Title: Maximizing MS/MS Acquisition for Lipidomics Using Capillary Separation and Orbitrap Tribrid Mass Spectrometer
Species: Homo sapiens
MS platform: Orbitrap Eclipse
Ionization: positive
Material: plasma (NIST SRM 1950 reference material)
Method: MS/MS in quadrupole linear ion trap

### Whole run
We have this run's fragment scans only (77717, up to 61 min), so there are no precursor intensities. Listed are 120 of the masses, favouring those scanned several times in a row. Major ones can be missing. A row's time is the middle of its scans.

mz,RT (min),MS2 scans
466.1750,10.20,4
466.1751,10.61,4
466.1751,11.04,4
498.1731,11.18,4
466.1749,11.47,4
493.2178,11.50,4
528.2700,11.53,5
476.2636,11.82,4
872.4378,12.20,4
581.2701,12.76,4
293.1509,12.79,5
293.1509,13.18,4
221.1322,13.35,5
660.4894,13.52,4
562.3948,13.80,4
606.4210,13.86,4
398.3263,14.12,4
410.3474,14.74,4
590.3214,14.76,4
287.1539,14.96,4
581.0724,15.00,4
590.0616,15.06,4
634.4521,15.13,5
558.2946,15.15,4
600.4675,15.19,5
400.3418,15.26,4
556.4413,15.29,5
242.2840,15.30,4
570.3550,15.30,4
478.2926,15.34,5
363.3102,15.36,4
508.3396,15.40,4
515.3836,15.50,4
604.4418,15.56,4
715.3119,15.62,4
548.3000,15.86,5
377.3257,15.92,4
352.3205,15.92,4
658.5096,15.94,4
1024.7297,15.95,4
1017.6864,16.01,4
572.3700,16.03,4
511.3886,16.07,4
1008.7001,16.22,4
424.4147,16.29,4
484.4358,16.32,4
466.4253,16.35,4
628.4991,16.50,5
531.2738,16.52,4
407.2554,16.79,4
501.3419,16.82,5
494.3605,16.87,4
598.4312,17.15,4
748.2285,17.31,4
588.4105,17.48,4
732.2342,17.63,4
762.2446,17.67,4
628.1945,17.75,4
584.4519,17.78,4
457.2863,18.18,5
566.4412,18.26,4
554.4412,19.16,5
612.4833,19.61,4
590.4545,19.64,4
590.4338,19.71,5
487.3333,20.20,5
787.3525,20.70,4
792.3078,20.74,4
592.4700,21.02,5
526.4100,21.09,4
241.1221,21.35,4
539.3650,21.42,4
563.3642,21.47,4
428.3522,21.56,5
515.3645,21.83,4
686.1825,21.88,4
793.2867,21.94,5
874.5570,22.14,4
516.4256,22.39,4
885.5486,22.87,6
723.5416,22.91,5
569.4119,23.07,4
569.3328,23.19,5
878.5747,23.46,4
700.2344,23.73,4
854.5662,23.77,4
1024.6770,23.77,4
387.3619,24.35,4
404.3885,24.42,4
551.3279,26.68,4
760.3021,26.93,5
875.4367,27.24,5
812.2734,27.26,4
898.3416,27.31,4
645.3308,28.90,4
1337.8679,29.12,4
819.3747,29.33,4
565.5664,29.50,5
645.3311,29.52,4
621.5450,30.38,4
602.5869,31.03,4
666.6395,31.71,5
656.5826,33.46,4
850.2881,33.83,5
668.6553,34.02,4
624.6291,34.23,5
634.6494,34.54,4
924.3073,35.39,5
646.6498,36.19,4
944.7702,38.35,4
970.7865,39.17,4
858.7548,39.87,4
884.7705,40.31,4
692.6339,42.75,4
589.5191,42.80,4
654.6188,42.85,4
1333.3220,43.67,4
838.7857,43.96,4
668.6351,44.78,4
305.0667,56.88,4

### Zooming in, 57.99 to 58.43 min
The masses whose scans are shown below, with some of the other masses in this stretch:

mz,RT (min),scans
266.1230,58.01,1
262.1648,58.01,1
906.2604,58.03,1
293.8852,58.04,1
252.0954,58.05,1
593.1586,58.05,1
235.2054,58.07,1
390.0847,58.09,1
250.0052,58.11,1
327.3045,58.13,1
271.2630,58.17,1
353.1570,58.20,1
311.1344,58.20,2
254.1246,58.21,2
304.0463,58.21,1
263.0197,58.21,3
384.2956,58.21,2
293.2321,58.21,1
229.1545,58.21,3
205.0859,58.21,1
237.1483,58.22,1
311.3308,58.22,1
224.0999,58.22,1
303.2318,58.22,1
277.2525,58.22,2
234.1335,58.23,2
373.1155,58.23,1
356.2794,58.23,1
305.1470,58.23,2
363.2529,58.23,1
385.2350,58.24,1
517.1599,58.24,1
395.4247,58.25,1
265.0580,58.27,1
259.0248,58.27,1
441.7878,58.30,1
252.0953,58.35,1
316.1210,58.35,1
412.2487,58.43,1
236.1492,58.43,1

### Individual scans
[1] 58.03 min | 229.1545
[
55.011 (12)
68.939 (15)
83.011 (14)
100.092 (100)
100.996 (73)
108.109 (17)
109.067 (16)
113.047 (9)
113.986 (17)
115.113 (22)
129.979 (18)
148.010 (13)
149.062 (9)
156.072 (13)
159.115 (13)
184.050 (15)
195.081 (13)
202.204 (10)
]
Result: Ion formula probably C11H21N2O3+. A better scan would help confirm this. Much of the strong signal is not assigned to this ion.

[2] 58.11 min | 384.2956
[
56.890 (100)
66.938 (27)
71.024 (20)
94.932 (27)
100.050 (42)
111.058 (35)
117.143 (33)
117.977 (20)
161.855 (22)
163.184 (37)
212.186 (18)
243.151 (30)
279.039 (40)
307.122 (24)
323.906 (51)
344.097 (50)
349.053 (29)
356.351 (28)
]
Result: No confident match or formula.

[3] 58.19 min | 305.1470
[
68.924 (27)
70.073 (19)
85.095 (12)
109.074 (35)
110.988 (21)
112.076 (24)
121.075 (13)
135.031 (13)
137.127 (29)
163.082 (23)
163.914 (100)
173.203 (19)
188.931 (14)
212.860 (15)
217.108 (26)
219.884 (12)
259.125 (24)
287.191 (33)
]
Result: Ion formula probably C14H22N2NaO4+. This ion alone may not settle the call. Much of the strong signal is not assigned to this ion.

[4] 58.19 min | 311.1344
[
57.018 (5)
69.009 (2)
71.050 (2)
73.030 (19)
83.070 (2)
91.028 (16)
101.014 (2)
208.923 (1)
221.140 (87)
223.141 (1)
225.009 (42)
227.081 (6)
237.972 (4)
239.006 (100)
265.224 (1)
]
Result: Reads as siloxane background ion. A better scan would help confirm this.

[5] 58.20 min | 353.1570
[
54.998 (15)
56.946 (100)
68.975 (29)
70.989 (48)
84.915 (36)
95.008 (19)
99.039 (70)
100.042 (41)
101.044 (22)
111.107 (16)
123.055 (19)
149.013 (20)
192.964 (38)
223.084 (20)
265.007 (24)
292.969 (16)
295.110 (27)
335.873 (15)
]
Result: Not annotated.

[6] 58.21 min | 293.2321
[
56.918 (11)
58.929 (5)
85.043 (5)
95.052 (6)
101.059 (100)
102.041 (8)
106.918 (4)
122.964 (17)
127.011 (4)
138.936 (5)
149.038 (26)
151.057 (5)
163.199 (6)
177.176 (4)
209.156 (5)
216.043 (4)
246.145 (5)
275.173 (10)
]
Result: Ion formula probably C15H33O5+.
Peaks: 101.059 C5H9O2+

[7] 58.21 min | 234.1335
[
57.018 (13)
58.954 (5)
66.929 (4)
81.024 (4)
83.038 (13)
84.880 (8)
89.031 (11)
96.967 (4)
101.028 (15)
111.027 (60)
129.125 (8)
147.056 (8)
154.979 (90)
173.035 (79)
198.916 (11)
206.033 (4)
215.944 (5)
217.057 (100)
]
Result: Ion formula probably C10H20NO5+. This ion alone may not settle the call. Much of the strong signal is not assigned to this ion.

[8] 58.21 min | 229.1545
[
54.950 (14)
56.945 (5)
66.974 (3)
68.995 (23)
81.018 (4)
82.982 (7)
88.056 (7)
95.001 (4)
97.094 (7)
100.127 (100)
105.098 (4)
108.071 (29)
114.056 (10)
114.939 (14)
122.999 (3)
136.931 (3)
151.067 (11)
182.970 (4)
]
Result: Ion formula probably C11H21N2O3+. A better scan would help confirm this. Much of the strong signal is not assigned to this ion.

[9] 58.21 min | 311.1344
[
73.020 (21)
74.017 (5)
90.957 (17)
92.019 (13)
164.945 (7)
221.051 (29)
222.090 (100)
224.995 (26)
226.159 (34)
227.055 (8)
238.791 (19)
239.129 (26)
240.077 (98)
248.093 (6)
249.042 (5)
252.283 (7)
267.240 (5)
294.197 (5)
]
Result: Reads as siloxane background ion. A better scan would help confirm this.

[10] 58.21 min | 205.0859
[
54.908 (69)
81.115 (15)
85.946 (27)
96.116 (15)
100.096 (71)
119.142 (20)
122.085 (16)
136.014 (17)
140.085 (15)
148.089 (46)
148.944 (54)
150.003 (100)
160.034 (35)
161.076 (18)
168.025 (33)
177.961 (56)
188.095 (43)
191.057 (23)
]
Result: Ion formula probably C12H13O3+. Much of the strong signal is not assigned to this ion.

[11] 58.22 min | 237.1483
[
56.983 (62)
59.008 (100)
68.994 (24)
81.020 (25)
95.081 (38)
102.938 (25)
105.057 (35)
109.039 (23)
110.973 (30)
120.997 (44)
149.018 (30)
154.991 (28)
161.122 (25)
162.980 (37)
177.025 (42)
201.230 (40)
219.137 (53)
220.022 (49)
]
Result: Ion formula probably C14H21O3+. Much of the strong signal is not assigned to this ion.

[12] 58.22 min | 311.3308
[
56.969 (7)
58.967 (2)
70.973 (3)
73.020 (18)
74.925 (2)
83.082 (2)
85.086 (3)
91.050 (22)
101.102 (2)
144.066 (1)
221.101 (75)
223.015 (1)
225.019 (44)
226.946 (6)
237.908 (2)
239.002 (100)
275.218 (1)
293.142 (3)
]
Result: Reads as siloxane background ion. A better scan would help confirm this.

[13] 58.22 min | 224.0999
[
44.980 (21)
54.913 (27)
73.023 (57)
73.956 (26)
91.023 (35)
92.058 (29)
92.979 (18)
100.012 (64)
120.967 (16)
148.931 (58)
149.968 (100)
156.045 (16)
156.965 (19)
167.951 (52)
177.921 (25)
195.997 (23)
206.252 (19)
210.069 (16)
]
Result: Precursor loses C5H8O4 to 92.058.

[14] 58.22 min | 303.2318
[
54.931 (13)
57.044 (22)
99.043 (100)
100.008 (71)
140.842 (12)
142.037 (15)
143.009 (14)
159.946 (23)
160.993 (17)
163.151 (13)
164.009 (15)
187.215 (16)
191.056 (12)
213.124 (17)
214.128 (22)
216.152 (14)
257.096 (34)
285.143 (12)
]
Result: Ion formula probably C20H31O2+. Much of the strong signal is not assigned to this ion.

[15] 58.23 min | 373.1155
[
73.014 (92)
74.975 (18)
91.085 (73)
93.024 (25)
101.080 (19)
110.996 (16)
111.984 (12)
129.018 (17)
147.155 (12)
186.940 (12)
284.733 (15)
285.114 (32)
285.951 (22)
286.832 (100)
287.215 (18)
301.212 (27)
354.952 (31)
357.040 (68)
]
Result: No confident match or formula.

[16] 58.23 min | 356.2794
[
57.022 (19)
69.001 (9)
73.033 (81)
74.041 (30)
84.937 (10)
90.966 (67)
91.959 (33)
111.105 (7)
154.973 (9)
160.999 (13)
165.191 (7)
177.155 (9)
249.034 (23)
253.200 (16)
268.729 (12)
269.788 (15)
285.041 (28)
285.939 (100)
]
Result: Ion formula probably C20H38NO4+. Much of the strong signal is not assigned to this ion.

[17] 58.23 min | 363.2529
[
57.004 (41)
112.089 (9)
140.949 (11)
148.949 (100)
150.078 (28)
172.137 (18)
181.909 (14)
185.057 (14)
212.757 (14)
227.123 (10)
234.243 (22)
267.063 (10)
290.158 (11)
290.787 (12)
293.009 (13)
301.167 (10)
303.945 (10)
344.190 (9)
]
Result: Ion formula probably C22H35O4+. Much of the strong signal is not assigned to this ion.

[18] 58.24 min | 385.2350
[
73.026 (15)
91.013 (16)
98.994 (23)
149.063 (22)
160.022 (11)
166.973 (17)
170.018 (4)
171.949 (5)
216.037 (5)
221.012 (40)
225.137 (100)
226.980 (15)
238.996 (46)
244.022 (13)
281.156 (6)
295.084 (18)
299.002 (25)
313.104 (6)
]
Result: Ion formula C22H34NaO4+; adduct and structure open. This ion alone may not settle the call. Much of the strong signal is not assigned to this ion.

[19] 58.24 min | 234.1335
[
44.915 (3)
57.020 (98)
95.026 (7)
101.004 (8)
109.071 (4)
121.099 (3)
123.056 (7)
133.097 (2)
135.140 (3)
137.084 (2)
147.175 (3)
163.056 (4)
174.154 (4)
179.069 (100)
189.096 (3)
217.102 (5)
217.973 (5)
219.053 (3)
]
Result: Ion formula probably C10H20NO5+. Much of the strong signal is not assigned to this ion.

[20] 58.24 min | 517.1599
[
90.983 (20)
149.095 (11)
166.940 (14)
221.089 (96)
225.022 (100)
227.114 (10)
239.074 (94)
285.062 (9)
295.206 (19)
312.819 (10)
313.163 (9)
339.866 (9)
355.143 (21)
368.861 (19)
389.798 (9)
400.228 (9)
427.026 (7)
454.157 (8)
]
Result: Candidate ion formulas, none certain: C20H29N4O10S+, score 0.10.

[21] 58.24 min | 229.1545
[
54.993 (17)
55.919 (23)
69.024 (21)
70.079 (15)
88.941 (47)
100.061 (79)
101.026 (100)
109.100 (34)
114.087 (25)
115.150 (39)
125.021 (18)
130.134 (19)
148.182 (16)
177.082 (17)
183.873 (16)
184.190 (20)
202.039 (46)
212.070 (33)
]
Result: Ion formula probably C11H21N2O3+. A better scan would help confirm this. Much of the strong signal is not assigned to this ion.

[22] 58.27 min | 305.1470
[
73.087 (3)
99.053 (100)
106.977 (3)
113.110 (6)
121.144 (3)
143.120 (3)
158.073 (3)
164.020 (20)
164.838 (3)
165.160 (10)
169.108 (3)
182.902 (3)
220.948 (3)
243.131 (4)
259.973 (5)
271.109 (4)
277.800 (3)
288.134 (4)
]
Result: Ion formula probably C14H22N2NaO4+. This ion alone may not settle the call.
Peaks: 99.053 C2H8N2NaO+

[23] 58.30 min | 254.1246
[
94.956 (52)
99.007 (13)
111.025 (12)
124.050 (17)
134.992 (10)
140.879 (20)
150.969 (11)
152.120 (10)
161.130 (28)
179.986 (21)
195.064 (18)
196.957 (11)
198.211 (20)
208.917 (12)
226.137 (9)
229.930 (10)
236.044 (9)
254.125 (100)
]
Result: Unassigned.

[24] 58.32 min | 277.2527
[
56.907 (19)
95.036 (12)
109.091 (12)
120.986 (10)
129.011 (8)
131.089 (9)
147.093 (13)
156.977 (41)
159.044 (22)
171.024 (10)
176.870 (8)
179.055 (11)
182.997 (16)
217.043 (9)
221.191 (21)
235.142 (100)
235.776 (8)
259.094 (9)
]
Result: Ion formula probably C19H33O+. Much of the strong signal is not assigned to this ion.

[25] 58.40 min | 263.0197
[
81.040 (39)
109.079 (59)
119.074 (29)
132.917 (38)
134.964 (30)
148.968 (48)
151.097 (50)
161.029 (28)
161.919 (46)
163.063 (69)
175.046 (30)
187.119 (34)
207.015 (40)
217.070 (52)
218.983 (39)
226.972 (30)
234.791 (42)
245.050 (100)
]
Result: Not annotated.

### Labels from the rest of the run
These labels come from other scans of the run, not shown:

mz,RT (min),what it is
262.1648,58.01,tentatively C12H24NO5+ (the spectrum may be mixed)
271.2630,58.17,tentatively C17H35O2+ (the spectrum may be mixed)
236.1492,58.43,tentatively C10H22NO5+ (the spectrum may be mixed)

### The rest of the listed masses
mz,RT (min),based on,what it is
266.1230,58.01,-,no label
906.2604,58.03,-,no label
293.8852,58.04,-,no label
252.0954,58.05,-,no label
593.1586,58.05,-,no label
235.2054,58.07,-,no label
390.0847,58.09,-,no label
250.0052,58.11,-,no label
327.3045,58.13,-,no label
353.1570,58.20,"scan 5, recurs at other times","no label (perhaps background, or a peak's tail)"
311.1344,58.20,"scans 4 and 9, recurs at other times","probably a siloxane background ion (perhaps background, or a peak's tail)"
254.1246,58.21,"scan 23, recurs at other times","no label (perhaps background, or a peak's tail)"
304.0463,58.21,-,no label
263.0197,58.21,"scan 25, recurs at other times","no label (perhaps background, or a peak's tail)"
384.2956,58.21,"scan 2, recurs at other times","no label (perhaps background, or a peak's tail)"
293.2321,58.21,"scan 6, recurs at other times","tentatively C15H33O5+ (perhaps background, or a peak's tail)"
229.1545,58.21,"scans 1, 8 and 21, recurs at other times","tentatively C11H21N2O3+ (the spectrum may be mixed) (perhaps background, or a peak's tail)"
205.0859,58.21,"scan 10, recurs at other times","tentatively C12H13O3+ (the spectrum may be mixed) (perhaps background, or a peak's tail)"
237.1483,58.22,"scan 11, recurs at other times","tentatively C14H21O3+ (the spectrum may be mixed) (perhaps background, or a peak's tail)"
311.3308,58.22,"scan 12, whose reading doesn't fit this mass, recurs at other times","no label (perhaps background, or a peak's tail)"
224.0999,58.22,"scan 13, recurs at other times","no label (perhaps background, or a peak's tail)"
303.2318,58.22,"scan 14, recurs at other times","tentatively C20H31O2+ (the spectrum may be mixed) (perhaps background, or a peak's tail)"
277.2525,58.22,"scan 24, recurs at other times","tentatively C19H33O+ (the spectrum may be mixed) (perhaps background, or a peak's tail)"
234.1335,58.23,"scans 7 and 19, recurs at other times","tentatively C10H20NO5+ (the spectrum may be mixed) (perhaps background, or a peak's tail)"
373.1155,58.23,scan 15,no label
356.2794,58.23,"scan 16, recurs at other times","tentatively C20H38NO4+ (the spectrum may be mixed) (perhaps background, or a peak's tail)"
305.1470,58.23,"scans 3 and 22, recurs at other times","tentatively C14H22N2NaO4+ (the spectrum may be mixed) (perhaps background, or a peak's tail)"
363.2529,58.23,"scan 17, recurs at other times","tentatively C22H35O4+ (the spectrum may be mixed) (perhaps background, or a peak's tail)"
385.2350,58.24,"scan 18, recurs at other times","probably C22H34NaO4+ (the spectrum may be mixed) (perhaps background, or a peak's tail)"
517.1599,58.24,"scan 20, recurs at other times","no label (perhaps background, or a peak's tail)"
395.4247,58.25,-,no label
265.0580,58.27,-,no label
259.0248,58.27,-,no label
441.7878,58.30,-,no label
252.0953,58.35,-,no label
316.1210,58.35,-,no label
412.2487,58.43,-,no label